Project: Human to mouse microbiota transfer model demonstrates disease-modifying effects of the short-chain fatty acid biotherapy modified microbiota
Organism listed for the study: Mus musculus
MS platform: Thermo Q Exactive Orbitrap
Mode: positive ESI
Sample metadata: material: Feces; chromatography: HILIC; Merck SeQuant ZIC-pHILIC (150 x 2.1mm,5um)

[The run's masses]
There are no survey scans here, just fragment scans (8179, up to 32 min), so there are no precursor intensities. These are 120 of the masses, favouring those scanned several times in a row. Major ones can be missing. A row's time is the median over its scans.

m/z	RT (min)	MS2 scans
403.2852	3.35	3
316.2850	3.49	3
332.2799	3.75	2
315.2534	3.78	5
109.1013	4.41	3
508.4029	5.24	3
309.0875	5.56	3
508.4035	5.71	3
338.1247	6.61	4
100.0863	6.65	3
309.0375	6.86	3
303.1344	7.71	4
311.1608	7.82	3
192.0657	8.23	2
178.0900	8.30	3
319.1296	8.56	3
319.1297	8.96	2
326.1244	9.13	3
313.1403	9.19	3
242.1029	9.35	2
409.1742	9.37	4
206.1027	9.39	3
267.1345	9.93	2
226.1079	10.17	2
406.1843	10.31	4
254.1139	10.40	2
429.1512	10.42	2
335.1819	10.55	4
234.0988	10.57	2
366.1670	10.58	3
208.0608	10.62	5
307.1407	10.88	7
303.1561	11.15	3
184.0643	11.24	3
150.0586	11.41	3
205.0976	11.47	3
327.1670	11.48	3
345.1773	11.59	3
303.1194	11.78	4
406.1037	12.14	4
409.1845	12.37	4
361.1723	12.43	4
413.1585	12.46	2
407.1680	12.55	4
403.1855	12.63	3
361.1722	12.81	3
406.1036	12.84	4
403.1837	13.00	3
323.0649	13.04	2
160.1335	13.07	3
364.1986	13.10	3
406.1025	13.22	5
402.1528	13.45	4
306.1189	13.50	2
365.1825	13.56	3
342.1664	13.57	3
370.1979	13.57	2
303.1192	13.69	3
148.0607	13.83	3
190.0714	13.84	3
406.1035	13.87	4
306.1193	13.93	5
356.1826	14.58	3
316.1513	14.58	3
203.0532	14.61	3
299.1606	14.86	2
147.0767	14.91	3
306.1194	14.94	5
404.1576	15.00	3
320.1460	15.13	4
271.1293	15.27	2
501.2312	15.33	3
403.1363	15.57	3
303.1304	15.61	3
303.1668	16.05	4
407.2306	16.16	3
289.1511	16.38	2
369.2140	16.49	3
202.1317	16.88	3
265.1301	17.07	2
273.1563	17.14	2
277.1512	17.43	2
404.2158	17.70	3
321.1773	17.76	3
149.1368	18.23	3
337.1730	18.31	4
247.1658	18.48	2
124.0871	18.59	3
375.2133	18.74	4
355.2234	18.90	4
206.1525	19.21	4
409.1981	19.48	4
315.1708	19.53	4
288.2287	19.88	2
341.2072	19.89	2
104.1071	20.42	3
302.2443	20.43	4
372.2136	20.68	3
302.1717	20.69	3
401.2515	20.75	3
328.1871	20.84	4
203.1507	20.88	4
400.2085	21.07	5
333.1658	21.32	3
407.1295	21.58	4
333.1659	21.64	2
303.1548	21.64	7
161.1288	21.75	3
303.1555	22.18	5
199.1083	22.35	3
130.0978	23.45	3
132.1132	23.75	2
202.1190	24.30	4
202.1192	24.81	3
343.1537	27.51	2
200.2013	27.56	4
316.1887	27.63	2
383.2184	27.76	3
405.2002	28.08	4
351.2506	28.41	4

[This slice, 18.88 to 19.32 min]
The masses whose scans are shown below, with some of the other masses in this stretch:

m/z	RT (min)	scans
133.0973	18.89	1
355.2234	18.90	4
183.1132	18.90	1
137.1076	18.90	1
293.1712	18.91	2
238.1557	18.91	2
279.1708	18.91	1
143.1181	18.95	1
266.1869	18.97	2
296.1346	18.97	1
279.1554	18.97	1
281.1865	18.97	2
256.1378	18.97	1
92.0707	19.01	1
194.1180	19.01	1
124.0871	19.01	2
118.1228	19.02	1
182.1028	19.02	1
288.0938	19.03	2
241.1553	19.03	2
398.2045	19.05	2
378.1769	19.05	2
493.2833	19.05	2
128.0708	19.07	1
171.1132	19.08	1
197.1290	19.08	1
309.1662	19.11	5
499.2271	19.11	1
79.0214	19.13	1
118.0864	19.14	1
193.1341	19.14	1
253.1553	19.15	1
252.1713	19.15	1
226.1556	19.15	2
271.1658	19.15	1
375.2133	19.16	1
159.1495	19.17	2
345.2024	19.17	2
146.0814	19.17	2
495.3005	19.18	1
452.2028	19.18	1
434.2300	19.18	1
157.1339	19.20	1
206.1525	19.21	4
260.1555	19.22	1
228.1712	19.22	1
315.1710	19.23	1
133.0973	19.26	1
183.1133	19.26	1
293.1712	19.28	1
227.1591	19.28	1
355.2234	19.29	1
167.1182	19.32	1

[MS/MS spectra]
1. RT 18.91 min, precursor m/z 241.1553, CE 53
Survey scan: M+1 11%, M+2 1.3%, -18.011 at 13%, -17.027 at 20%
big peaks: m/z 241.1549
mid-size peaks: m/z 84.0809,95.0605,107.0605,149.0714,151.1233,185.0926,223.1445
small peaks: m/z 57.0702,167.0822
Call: The ion is C12H21N2O3+.
Annotated peaks:
- m/z 57.0702 C4H9+ loss of C8H12N2O3
- m/z 84.0809 C5H10N+ loss of C7H11NO3
- m/z 95.0605 C5H7N2+ loss of C7H14O3
- m/z 107.0605 C6H7N2+ loss of C6H14O3
- m/z 151.1233 C9H15N2+ loss of C3H6O3
- m/z 167.0822 C8H11N2O2+ loss of C4H10O
- m/z 185.0926 C8H13N2O3+ loss of C4H8
- m/z 223.1445 C12H19N2O2+ loss of H2O
- m/z 241.1549 C12H21N2O3+ precursor

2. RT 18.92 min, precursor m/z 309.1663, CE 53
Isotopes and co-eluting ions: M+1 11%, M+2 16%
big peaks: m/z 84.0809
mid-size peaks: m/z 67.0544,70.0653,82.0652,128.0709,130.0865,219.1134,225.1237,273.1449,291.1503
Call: C12H25N2O7+; most likely C12H24N2O7 as [M+H]+. No structure assigned.
Annotated peaks:
- m/z 67.0544 C5H7+
- m/z 70.0653 C4H8N+
- m/z 82.0652 C5H8N+
- m/z 84.0809 C5H10N+
- m/z 128.0709 C6H10NO2+ loss of C6H15NO5
- m/z 130.0865 C6H12NO2+ loss of C6H13NO5
- m/z 219.1134 C12H15N2O2+
- m/z 225.1237 C11H17N2O3+
- m/z 273.1449 C12H21N2O5+ loss of 2 H2O
Possible structures for C12H24N2O7 [M+H]+ (probability):
- fructosyl-lysine, NC(CCCCNCC(=O)C(O)C(O)C(O)CO)C(=O)O 27%
- NCCCCC(NCC1(O)OC(CO)C(O)C1O)C(=O)O 7%
- NC(CCCCNCC1(O)OCC(O)C(O)C1O)C(=O)O 5%
- NCCCCC(NCC(=O)C(O)C(O)C(O)CO)C(=O)O 5%
- NCCCCC(NCC1(O)OCC(O)C(O)C1O)C(=O)O 4%
- none of these 52%

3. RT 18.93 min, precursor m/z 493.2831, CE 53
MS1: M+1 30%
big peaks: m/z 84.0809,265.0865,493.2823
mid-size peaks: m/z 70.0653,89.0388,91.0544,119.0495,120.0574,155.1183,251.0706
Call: C28H37N4O4+; most likely C28H36N4O4 as [M+H]+. No structure assigned.
Annotated peaks:
- m/z 70.0653 C4H8N+
- m/z 84.0809 C5H10N+
- m/z 89.0388 C7H5+
- m/z 91.0544 C7H7+
- m/z 119.0495 C8H7O+
- m/z 120.0574 C8H8O+•
- m/z 155.1183 C8H15N2O+
- m/z 251.0706 C16H11O3+
- m/z 265.0865 C17H13O3+
- m/z 493.2823 C28H37N4O4+ precursor
Possible structures for C28H36N4O4 [M+H]+ (probability):
- O=C1C2c3cc(ccc3OC2c2ccc(O)cc2)C2CC(O)=NCCCN1CCCCNCCCN2 10%
- O=C1CC2NCCCNCCCCN(CCCN1)C(=O)C=Cc1ccc(O)c(c1)Oc1ccc2cc1 4%
- none of these 86%

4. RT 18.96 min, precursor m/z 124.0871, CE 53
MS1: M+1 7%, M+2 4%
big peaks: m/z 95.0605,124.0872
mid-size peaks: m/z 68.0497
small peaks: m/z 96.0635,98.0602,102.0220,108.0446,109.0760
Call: The ion is C6H10N3+.
Annotated peaks:
- m/z 68.0497 C4H6N+ loss of C2H4N2
- m/z 95.0605 C5H7N2+ loss of CH3N
- m/z 124.0872 C6H10N3+ precursor

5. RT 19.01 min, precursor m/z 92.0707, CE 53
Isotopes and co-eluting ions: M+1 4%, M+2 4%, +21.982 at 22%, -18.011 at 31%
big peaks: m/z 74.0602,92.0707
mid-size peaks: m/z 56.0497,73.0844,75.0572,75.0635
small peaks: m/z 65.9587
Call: C3H10NO2+; most likely C3H9NO2 as [M+H]+. No structure assigned. Likely class: Organooxygen compounds.
Annotated peaks:
- m/z 56.0497 C3H6N+ loss of 2 H2O
- m/z 74.0602 C3H8NO+ loss of H2O
- m/z 92.0707 C3H10NO2+ precursor
Possible structures for C3H9NO2 [M+H]+ (probability):
- Serinol, NC(CO)CO 44%
- 3-aminopropane-1,2-diol, NCC(O)CO 21%
- none of these 35%

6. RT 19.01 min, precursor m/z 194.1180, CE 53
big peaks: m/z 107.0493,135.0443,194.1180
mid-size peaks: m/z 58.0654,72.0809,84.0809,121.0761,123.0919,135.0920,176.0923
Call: The ion is C11H16NO2+.
Annotated peaks:
- m/z 58.0654 C3H8N+ loss of C8H8O2
- m/z 72.0809 C4H10N+ loss of C7H6O2
- m/z 84.0809 C5H10N+ loss of C6H6O2
- m/z 107.0493 C7H7O+ loss of C4H9NO
- m/z 135.0443 C8H7O2+ loss of C3H9N
- m/z 194.1180 C11H16NO2+ precursor

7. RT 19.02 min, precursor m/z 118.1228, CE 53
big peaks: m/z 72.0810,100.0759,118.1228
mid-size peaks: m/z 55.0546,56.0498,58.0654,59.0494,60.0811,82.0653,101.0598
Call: The ion is C6H16NO+. The spectrum may be mixed.
Annotated peaks:
- m/z 55.0546 C4H7+
- m/z 56.0498 C3H6N+
- m/z 58.0654 C3H8N+ loss of C3H8O
- m/z 59.0494 C3H7O+ loss of C3H9N
- m/z 60.0811 C3H10N+ loss of C3H6O
- m/z 72.0810 C4H10N+ loss of C2H6O
- m/z 118.1228 C6H16NO+ precursor

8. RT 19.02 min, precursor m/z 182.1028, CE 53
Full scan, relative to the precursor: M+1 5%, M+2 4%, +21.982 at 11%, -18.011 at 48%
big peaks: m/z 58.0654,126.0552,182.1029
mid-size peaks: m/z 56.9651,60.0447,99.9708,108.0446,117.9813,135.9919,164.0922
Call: Tentatively Glucamine, NCC(O)C(O)C(O)C(O)CO (C6H15NO5, [M+H]+).
Annotated peaks:
- m/z 58.0654 C3H8N+ loss of C3H8O5
- m/z 60.0447 C2H6NO+ loss of C4H10O4
- m/z 164.0922 C6H14NO4+ loss of H2O
- m/z 182.1029 C6H16NO5+ precursor
Possible structures for C6H15NO5 [M+H]+ (probability):
- Glucamine, NCC(O)C(O)C(O)C(O)CO 67%
- 2-amino-2-deoxy-mannitol, NC(CO)C(O)C(O)C(O)CO 9%
- 4-aminohexane-1,2,3,5,6-pentol, NC(C(O)CO)C(O)C(O)CO 5%
- none of these 19%

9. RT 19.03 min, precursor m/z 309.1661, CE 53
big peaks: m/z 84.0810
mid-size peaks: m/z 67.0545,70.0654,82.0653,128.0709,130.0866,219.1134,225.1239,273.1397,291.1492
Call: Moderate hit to fructosyl-lysine, NC(CCCCNCC(=O)C(O)C(O)C(O)CO)C(=O)O; C12H24N2O7 as [M+H]+. The formula is firmer than the structure.
Annotated peaks:
- m/z 67.0545 C5H7+
- m/z 70.0654 C4H8N+
- m/z 82.0653 C5H8N+
- m/z 84.0810 C5H10N+
- m/z 128.0709 C6H10NO2+ loss of C6H15NO5
- m/z 130.0866 C6H12NO2+ loss of C6H13NO5
- m/z 225.1239 C11H17N2O3+

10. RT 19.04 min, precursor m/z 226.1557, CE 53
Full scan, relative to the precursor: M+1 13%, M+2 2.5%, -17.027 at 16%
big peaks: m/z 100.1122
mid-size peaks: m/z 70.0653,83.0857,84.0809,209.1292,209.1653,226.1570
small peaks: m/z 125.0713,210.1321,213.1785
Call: Tentative composition C11H20N3O2+.
Annotated peaks:
- m/z 70.0653 C4H8N+ loss of C7H12N2O2
- m/z 83.0857 C6H11+ loss of C5H9N3O2
- m/z 84.0809 C5H10N+ loss of C6H10N2O2
- m/z 100.1122 C6H14N+ loss of C5H6N2O2
- m/z 125.0713 C6H9N2O+ loss of C5H11NO
- m/z 209.1292 C11H17N2O2+ loss of NH3
- m/z 226.1570 C11H20N3O2+ precursor

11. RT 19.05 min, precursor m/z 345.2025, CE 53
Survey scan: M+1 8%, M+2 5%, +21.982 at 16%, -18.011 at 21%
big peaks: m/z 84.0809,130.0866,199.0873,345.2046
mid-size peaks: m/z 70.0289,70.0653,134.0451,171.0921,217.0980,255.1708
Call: Small ions: 130.0866 C6H12NO2+, 84.0809 C5H10N+, 70.0653 C4H8N+, 70.0289 C3H4NO+. Often a marker: 84.0809 (lysine or pipecolate immonium); isomers are possible. Formula candidates: C16H29N2O6+, score 0.33. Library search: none.

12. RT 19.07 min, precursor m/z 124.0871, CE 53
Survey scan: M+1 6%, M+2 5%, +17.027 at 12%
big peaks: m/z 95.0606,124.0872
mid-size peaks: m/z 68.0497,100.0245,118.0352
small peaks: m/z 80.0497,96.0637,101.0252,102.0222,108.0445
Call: C6H10N3+; most likely C6H9N3 as [M+H]+. No structure assigned.
Annotated peaks:
- m/z 68.0497 C4H6N+ loss of C2H4N2
- m/z 95.0606 C5H7N2+ loss of CH3N
- m/z 124.0872 C6H10N3+ precursor

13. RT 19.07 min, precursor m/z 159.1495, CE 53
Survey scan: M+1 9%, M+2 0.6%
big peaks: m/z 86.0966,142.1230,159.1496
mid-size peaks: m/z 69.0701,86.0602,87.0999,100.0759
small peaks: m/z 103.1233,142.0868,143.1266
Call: [M+H]+ of C3:0 Cadaverine (C8H18N2O); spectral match. CCC(=O)NCCCCCN.
Annotated peaks:
- m/z 69.0701 C5H9+ loss of C3H10N2O
- m/z 86.0602 C4H8NO+ (*CNC(=O)CC)
- m/z 86.0966 C5H12N+ (*CCCCCN)
- m/z 100.0759 C5H10NO+ (*CCNC(=O)CC)
- m/z 103.1233 C5H15N2+ (*NCCCCCN)
- m/z 142.1230 C8H16NO+ loss of NH3
- m/z 159.1496 C8H19N2O+ precursor

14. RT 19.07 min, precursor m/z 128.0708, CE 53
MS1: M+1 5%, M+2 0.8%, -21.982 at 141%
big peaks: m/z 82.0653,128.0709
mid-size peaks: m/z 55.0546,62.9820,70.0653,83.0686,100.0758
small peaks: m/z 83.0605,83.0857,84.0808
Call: The ion is C6H10NO2+.
Annotated peaks:
- m/z 55.0546 C4H7+ loss of C2H3NO2
- m/z 70.0653 C4H8N+ loss of C2H2O2
- m/z 82.0653 C5H8N+ loss of CH2O2
- m/z 84.0808 C5H10N+ loss of CO2
- m/z 100.0758 C5H10NO+ loss of CO
- m/z 128.0709 C6H10NO2+ precursor

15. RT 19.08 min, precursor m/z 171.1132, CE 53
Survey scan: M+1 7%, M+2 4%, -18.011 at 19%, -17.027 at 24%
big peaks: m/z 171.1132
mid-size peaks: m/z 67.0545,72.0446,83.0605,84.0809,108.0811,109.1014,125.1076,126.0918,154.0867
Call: The ion is C8H15N2O2+.
Annotated peaks:
- m/z 67.0545 C5H7+ loss of C3H8N2O2
- m/z 72.0446 C3H6NO+ loss of C5H9NO
- m/z 83.0605 C4H7N2+ loss of C4H8O2
- m/z 84.0809 C5H10N+ loss of C3H5NO2
- m/z 108.0811 C7H10N+ loss of CH5NO2
- m/z 125.1076 C7H13N2+ loss of CH2O2
- m/z 126.0918 C7H12NO+ loss of CH3NO
- m/z 154.0867 C8H12NO2+ loss of NH3
- m/z 171.1132 C8H15N2O2+ precursor

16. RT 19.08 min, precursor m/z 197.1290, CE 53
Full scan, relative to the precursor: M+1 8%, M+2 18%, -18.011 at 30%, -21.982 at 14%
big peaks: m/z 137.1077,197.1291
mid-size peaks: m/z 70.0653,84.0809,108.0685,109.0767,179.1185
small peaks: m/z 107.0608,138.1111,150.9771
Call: The ion is C10H17N2O2+.
Annotated peaks:
- m/z 70.0653 C4H8N+ loss of C6H9NO2
- m/z 84.0809 C5H10N+ loss of C5H7NO2
- m/z 107.0608 C6H7N2+ loss of C4H10O2
- m/z 108.0685 C6H8N2+•
- m/z 109.0767 C6H9N2+ loss of C4H8O2
- m/z 137.1077 C8H13N2+ loss of C2H4O2
- m/z 179.1185 C10H15N2O+ loss of H2O
- m/z 197.1291 C10H17N2O2+ precursor

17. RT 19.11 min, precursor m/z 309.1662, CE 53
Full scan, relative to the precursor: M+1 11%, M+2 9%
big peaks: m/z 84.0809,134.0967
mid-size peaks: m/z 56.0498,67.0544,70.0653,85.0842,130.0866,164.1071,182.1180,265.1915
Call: Tentative composition C12H25N2O7+.
Annotated peaks:
- m/z 56.0498 C3H6N+
- m/z 67.0544 C5H7+
- m/z 70.0653 C4H8N+
- m/z 84.0809 C5H10N+
- m/z 130.0866 C6H12NO2+ loss of C6H13NO5
- m/z 134.0967 C9H12N+
- m/z 164.1071 C10H14NO+
- m/z 182.1180 C10H16NO2+
Possible structures for C12H24N2O7 [M+H]+ (probability):
- fructosyl-lysine, NC(CCCCNCC(=O)C(O)C(O)C(O)CO)C(=O)O 26%
- NCCCCC(NC1OC(CO)C(O)C(O)C1O)C(=O)O 9%
- NCCCCC(NCC1(O)OCC(O)C(O)C1O)C(=O)O 7%
- none of these 58%

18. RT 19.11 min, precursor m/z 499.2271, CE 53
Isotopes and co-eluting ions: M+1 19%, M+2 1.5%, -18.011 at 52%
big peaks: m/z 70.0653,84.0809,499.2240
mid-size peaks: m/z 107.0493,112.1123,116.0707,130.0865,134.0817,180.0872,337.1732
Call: Mass differences fit C6H10O5 to 337.1732. Small ions: 134.0817 C5H12NO3+, 130.0865 C6H12NO2+, 116.0707 C5H10NO2+, 112.1123 C7H14N+, 107.0493 C7H7O+, 84.0809 C5H10N+, 70.0653 C4H8N+. Often a marker: 84.0809 (lysine or pipecolate immonium), 70.0653 (proline immonium); isomers are possible. Formula candidates: C27H35N2O5S+, score 0.49; C21H36N2NaO10+, score 0.38. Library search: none.

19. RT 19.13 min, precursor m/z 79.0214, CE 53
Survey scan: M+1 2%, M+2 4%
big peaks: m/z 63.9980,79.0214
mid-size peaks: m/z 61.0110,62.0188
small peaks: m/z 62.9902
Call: [M+H]+ of C2H6OS; probably Dimethyl sulfoxide, C[S+](C)[O-] or a near isomer.
Annotated peaks:
- m/z 61.0110 C2H5S+ loss of H2O
- m/z 79.0214 C2H7OS+ precursor
Possible structures for C2H6OS [M+H]+ (probability):
- Dimethyl sulfoxide, C[S+](C)[O-] 39%
- none of these 61%

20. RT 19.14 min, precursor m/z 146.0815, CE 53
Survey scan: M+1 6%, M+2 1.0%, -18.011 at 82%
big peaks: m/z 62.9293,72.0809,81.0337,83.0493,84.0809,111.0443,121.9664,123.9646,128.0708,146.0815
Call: Tentative composition C6H12NO3+.
Annotated peaks:
- m/z 72.0809 C4H10N+ loss of C2H2O3
- m/z 81.0337 C5H5O+
- m/z 83.0493 C5H7O+ loss of CH5NO2
- m/z 84.0809 C5H10N+ loss of CH2O3
- m/z 111.0443 C6H7O2+ loss of H2O + NH3
- m/z 128.0708 C6H10NO2+ loss of H2O
- m/z 146.0815 C6H12NO3+ precursor

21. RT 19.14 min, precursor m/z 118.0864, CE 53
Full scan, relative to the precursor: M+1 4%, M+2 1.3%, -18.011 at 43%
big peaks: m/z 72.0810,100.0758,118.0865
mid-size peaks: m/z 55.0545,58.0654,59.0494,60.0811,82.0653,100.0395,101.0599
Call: The ion is C5H12NO2+.
Annotated peaks:
- m/z 55.0545 C4H7+ loss of CH5NO2
- m/z 58.0654 C3H8N+ loss of C2H4O2
- m/z 59.0494 C3H7O+ loss of C2H5NO
- m/z 60.0811 C3H10N+ loss of C2H2O2
- m/z 72.0810 C4H10N+ loss of CH2O2
- m/z 82.0653 C5H8N+ loss of 2 H2O
- m/z 100.0758 C5H10NO+ loss of H2O
- m/z 101.0599 C5H9O2+ loss of NH3
- m/z 118.0865 C5H12NO2+ precursor

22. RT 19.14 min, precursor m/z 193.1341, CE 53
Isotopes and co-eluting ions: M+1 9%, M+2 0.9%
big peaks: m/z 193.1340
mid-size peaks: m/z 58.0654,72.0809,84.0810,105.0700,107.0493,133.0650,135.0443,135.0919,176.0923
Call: Tentative composition C11H17N2O+.
Annotated peaks:
- m/z 58.0654 C3H8N+ loss of C8H9NO
- m/z 72.0809 C4H10N+ loss of C7H7NO
- m/z 84.0810 C5H10N+ loss of C6H7NO
- m/z 105.0700 C8H9+ loss of C3H8N2O
- m/z 107.0493 C7H7O+ loss of C4H10N2
- m/z 133.0650 C9H9O+ loss of C2H8N2
- m/z 135.0919 C8H11N2+ loss of C3H6O
- m/z 193.1340 C11H17N2O+ precursor

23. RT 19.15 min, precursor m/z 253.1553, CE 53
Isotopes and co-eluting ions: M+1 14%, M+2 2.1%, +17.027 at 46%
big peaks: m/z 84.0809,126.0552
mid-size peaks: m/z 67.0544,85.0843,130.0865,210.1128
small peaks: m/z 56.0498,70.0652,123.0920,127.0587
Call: C13H21N2O3+; most likely C13H20N2O3 as [M+H]+. No structure assigned. Likely class: Carboxylic acids and derivatives.
Annotated peaks:
- m/z 56.0498 C3H6N+ loss of C10H15NO3
- m/z 67.0544 C5H7+ loss of C8H14N2O3
- m/z 84.0809 C5H10N+ loss of C8H11NO3
- m/z 126.0552 C6H8NO2+ loss of C7H13NO
- m/z 130.0865 C6H12NO2+ loss of C7H9NO
- m/z 210.1128 C11H16NO3+ loss of C2H5N

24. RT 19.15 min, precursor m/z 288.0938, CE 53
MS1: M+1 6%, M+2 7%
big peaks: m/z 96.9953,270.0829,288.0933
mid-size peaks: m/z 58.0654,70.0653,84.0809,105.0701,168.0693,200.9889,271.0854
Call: Tentative composition C9H22NO5S2+.
Annotated peaks:
- m/z 58.0654 C3H8N+
- m/z 70.0653 C4H8N+
- m/z 84.0809 C5H10N+
- m/z 96.9953 CH5O3S+ loss of C8H17NO2S
- m/z 105.0701 C8H9+
- m/z 168.0693 C5H14NO3S+ loss of C4H8O2S
- m/z 200.9889 C4H9O5S2+ loss of C5H13N
- m/z 270.0829 C9H20NO4S2+ loss of H2O
- m/z 288.0933 C9H22NO5S2+ precursor

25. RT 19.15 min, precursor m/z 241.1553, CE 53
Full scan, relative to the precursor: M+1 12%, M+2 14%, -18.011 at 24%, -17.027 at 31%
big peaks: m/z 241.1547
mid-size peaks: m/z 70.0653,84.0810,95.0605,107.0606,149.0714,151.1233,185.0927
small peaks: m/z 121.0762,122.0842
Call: C12H21N2O3+; most likely C12H20N2O3 as [M+H]+. No structure assigned.
Annotated peaks:
- m/z 70.0653 C4H8N+ loss of C8H13NO3
- m/z 84.0810 C5H10N+ loss of C7H11NO3
- m/z 95.0605 C5H7N2+ loss of C7H14O3
- m/z 107.0606 C6H7N2+ loss of C6H14O3
- m/z 121.0762 C7H9N2+ loss of C5H12O3
- m/z 122.0842 C7H10N2+•
- m/z 151.1233 C9H15N2+ loss of C3H6O3
- m/z 185.0927 C8H13N2O3+ loss of C4H8
- m/z 241.1547 C12H21N2O3+ precursor

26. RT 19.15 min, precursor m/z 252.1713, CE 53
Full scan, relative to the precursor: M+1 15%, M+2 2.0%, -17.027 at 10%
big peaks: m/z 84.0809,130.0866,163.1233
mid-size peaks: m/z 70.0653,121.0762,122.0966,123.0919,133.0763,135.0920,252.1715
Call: Tentative composition C13H22N3O2+. Likely class: Carboxylic acids and derivatives.
Annotated peaks:
- m/z 70.0653 C4H8N+ loss of C9H14N2O2
- m/z 84.0809 C5H10N+ loss of C8H12N2O2
- m/z 121.0762 C7H9N2+ loss of C6H13NO2
- m/z 122.0966 C8H12N+ loss of C5H10N2O2
- m/z 123.0919 C7H11N2+ loss of C6H11NO2
- m/z 130.0866 C6H12NO2+ loss of C7H10N2
- m/z 133.0763 C8H9N2+ loss of C5H13NO2
- m/z 135.0920 C8H11N2+ loss of C5H11NO2
- m/z 163.1233 C10H15N2+ loss of C3H7NO2
- m/z 252.1715 C13H22N3O2+ precursor

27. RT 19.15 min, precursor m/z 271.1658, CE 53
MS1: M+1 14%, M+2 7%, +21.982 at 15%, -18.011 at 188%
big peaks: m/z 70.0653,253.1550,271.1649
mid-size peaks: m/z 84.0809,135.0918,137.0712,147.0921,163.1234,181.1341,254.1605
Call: Tentative composition C13H23N2O4+.
Annotated peaks:
- m/z 70.0653 C4H8N+
- m/z 84.0809 C5H10N+ loss of C8H13NO4
- m/z 135.0918 C8H11N2+ loss of C5H12O4
- m/z 137.0712 C7H9N2O+ loss of C6H14O3
- m/z 147.0921 C9H11N2+
- m/z 163.1234 C10H15N2+ loss of C3H8O4
- m/z 181.1341 C10H17N2O+ loss of C3H6O3
- m/z 253.1550 C13H21N2O3+ loss of H2O
- m/z 271.1649 C13H23N2O4+ precursor

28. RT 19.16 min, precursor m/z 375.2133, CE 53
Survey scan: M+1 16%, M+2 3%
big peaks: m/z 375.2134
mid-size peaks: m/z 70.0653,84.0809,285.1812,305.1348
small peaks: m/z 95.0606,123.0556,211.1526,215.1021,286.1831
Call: Small ions: 123.0556 C6H7N2O+, 95.0606 C5H7N2+, 84.0809 C5H10N+, 70.0653 C4H8N+. Often a marker: 84.0809 (lysine or pipecolate immonium), 70.0653 (proline immonium); isomers are possible. Formula candidates: C17H31N2O7+, score 0.44. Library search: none.

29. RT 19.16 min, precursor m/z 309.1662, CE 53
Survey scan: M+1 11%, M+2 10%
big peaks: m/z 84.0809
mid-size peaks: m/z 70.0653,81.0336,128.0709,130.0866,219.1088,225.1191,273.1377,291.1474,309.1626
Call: Tentatively fructosyl-lysine, NC(CCCCNCC(=O)C(O)C(O)C(O)CO)C(=O)O (C12H24N2O7, [M+H]+).
Annotated peaks:
- m/z 70.0653 C4H8N+
- m/z 81.0336 C5H5O+
- m/z 84.0809 C5H10N+
- m/z 128.0709 C6H10NO2+ loss of C6H15NO5
- m/z 130.0866 C6H12NO2+ loss of C6H13NO5
- m/z 309.1626 C12H25N2O7+ precursor
Possible structures for C12H24N2O7 [M+H]+ (probability):
- fructosyl-lysine, NC(CCCCNCC(=O)C(O)C(O)C(O)CO)C(=O)O 67%
- none of these 33%

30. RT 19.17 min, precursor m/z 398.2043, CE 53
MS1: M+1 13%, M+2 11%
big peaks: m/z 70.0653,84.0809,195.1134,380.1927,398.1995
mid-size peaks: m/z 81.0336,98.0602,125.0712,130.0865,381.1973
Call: Mass differences fit H2O to 380.1927. Formula candidates: C17H28N5O6+, score 0.73. The first would be C17H27N5O6 as [M+H]+. If C17H28N5O6+: assigned product ions: 380.1927 C17H26N5O5+, 195.1134 C10H15N2O2+, 130.0865 C6H12NO2+, 125.0712 C6H9N2O+, 98.0602 C5H8NO+, 84.0809 C5H10N+, 81.0336 C5H5O+, 70.0653 C4H8N+. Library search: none.

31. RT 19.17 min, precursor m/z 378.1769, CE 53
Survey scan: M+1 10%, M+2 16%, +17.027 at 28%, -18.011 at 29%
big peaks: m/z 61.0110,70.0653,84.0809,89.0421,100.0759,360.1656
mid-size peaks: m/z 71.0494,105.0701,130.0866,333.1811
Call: Mass differences fit H2O to 360.1656. Small ions: 130.0866 C6H12NO2+, 105.0701 C8H9+, 100.0759 C5H10NO+, 84.0809 C5H10N+, 71.0494 C4H7O+, 70.0653 C4H8N+. Often a marker: 84.0809 (lysine or pipecolate immonium), 70.0653 (proline immonium); isomers are possible. Formula: undetermined. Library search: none.

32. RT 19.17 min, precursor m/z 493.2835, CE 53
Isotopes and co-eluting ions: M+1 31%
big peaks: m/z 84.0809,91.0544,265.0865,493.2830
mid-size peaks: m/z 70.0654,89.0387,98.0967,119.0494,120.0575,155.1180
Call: Small ions: 155.1180 C8H15N2O+, 98.0967 C6H12N+, 91.0544 C7H7+, 89.0387 C7H5+, 84.0809 C5H10N+, 70.0654 C4H8N+. Often a marker: 91.0544 (benzyl or tropylium), 84.0809 (lysine or pipecolate immonium), 70.0654 (proline immonium); isomers are possible. Formula candidates: C26H42N2O5P+, score 0.11. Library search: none.

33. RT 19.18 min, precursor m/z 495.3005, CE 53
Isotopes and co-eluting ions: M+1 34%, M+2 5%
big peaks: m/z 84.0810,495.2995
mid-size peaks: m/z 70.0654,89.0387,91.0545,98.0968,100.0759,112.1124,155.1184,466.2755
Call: Formula candidates: C25H43N4O4S+, score 0.62; C33H39N2O2+, score 0.38. The first would be C25H42N4O4S as [M+H]+. If C25H43N4O4S+: assigned product ions: 466.2755 C24H40N3O4S+, 155.1184 C8H15N2O+, 112.1124 C7H14N+, 100.0759 C5H10NO+, 98.0968 C6H12N+, 91.0545 C7H7+, 89.0387 C7H5+, 84.0810 C5H10N+, 70.0654 C4H8N+. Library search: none.

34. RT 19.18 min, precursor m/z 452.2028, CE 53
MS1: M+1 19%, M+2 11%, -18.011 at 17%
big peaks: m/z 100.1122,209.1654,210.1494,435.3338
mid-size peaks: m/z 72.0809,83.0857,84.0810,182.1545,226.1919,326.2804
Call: Small ions: 100.1122 C6H14N+, 84.0810 C5H10N+, 83.0857 C6H11+, 72.0809 C4H10N+. Formula candidates: C21H30N3O8+, score 0.10. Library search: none.

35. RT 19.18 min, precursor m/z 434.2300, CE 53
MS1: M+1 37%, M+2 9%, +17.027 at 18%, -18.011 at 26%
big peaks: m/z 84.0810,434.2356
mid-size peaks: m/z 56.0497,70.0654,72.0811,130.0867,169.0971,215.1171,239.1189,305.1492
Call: Small ions: 169.0971 C8H13N2O2+, 130.0867 C6H12NO2+, 84.0810 C5H10N+, 72.0811 C4H10N+, 70.0654 C4H8N+, 56.0497 C3H6N+. Often a marker: 84.0810 (lysine or pipecolate immonium), 70.0654 (proline immonium); isomers are possible. Formula candidates: C22H32N3O6+, score 0.18. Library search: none.

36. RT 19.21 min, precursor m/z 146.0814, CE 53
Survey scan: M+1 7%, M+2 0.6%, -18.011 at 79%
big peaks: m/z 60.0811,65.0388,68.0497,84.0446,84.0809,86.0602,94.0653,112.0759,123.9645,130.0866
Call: C6H12NO3+; most likely C6H11NO3 as [M+H]+. No structure assigned.
Annotated peaks:
- m/z 60.0811 C3H10N+ loss of C3H2O3
- m/z 65.0388 C5H5+
- m/z 68.0497 C4H6N+ loss of C2H6O3
- m/z 84.0446 C4H6NO+ loss of C2H6O2
- m/z 84.0809 C5H10N+ loss of CH2O3
- m/z 86.0602 C4H8NO+ loss of C2H4O2

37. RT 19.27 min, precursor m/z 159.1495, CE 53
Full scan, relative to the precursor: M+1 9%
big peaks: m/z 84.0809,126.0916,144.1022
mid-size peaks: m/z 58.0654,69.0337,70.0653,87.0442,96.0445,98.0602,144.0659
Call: Tentative composition C8H19N2O+. Much of the strong signal is not assigned to this ion.

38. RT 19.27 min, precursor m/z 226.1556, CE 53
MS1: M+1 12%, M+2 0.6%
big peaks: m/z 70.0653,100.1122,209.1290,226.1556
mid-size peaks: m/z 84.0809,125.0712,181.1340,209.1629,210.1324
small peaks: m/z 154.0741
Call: C11H20N3O2+; most likely C11H19N3O2 as [M+H]+. No structure assigned.
Annotated peaks:
- m/z 70.0653 C4H8N+ loss of C7H12N2O2
- m/z 84.0809 C5H10N+ loss of C6H10N2O2
- m/z 100.1122 C6H14N+ loss of C5H6N2O2
- m/z 125.0712 C6H9N2O+ loss of C5H11NO
- m/z 181.1340 C10H17N2O+ loss of CH3NO
- m/z 209.1290 C11H17N2O2+ loss of NH3
- m/z 226.1556 C11H20N3O2+ precursor

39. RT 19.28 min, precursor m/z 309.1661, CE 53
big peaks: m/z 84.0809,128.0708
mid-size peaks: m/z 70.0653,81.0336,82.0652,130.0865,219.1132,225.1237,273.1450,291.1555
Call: Level 3: C12H24N2O7 | [M+H]+ | fructosyl-lysine or isomer | NC(CCCCNCC(=O)C(O)C(O)C(O)CO)C(=O)O. Class: Carboxylic acids and derivatives.
Annotated peaks:
- m/z 81.0336 C5H5O+
- m/z 82.0652 C5H8N+
- m/z 84.0809 C5H10N+
- m/z 128.0708 C6H10NO2+ loss of C6H15NO5
- m/z 130.0865 C6H12NO2+ loss of C6H13NO5
- m/z 225.1237 C11H17N2O3+
- m/z 273.1450 C12H21N2O5+ loss of 2 H2O
- m/z 291.1555 C12H23N2O6+ loss of H2O

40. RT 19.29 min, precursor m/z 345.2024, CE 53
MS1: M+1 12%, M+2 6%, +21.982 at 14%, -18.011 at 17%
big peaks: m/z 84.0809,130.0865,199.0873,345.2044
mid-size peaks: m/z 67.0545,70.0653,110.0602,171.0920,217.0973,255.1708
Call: Small ions: 130.0865 C6H12NO2+, 110.0602 C6H8NO+, 84.0809 C5H10N+, 70.0653 C4H8N+, 67.0545 C5H7+. Often a marker: 84.0809 (lysine or pipecolate immonium); isomers are possible. Formula candidates: C16H29N2O6+, score 0.32. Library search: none.

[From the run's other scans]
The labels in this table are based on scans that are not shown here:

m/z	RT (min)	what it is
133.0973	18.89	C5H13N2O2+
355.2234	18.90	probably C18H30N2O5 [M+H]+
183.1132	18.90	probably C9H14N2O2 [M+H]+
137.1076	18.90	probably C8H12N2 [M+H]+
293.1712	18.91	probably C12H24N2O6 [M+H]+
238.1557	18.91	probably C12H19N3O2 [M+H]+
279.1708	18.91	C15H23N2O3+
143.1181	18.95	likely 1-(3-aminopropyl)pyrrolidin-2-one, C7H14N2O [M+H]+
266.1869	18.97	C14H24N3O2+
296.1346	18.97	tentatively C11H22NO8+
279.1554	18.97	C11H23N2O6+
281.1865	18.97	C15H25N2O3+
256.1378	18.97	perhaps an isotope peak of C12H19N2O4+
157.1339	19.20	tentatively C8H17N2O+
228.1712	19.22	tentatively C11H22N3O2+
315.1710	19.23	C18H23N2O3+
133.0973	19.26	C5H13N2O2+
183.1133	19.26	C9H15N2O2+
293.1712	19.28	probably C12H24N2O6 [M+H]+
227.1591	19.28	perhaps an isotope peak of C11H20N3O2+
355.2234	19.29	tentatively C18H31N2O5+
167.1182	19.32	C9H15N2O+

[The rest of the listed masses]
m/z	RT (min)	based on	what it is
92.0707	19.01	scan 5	probably C3H9NO2 [M+H]+
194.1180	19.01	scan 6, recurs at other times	C11H16NO2+ (perhaps background, or a peak's tail)
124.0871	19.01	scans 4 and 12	probably C6H9N3 [M+H]+
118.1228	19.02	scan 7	C6H16NO+ (the spectrum may be mixed)
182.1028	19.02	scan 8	tentatively Glucamine, C6H15NO5 [M+H]+
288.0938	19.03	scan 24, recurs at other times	tentatively C9H22NO5S2+ (perhaps background, or a peak's tail)
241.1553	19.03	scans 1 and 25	probably C12H20N2O3 [M+H]+
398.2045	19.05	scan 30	unknown
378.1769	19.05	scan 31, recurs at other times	unknown (perhaps background, or a peak's tail)
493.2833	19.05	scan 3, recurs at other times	probably C28H36N4O4 [M+H]+ (perhaps background, or a peak's tail)
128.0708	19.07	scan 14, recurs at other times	C6H10NO2+ (perhaps background, or a peak's tail)
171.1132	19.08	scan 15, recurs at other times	C8H15N2O2+ (perhaps background, or a peak's tail)
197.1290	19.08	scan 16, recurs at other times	C10H17N2O2+ (perhaps background, or a peak's tail)
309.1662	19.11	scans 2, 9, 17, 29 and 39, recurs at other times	tentatively fructosyl-lysine or an isomer, C12H24N2O7 [M+H]+ (perhaps background, or a peak's tail)
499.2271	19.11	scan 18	unknown
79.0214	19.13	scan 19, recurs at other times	likely Dimethyl sulfoxide or an isomer, C2H6OS [M+H]+, usually a lab contaminant (perhaps background, or a peak's tail)
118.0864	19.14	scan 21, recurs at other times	C5H12NO2+ (perhaps background, or a peak's tail)
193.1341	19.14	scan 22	tentatively C11H17N2O+
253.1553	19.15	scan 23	probably C13H20N2O3 [M+H]+
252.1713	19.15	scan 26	tentatively C13H22N3O2+
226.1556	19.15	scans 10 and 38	probably C11H19N3O2 [M+H]+
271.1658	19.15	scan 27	tentatively C13H23N2O4+
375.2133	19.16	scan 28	unknown
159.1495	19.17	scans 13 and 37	putatively C3:0 Cadaverine, C8H18N2O [M+H]+
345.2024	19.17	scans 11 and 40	unknown
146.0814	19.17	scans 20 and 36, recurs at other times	probably C6H11NO3 [M+H]+ (perhaps background, or a peak's tail)
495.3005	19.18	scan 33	unknown
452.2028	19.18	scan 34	unknown
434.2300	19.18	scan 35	unknown
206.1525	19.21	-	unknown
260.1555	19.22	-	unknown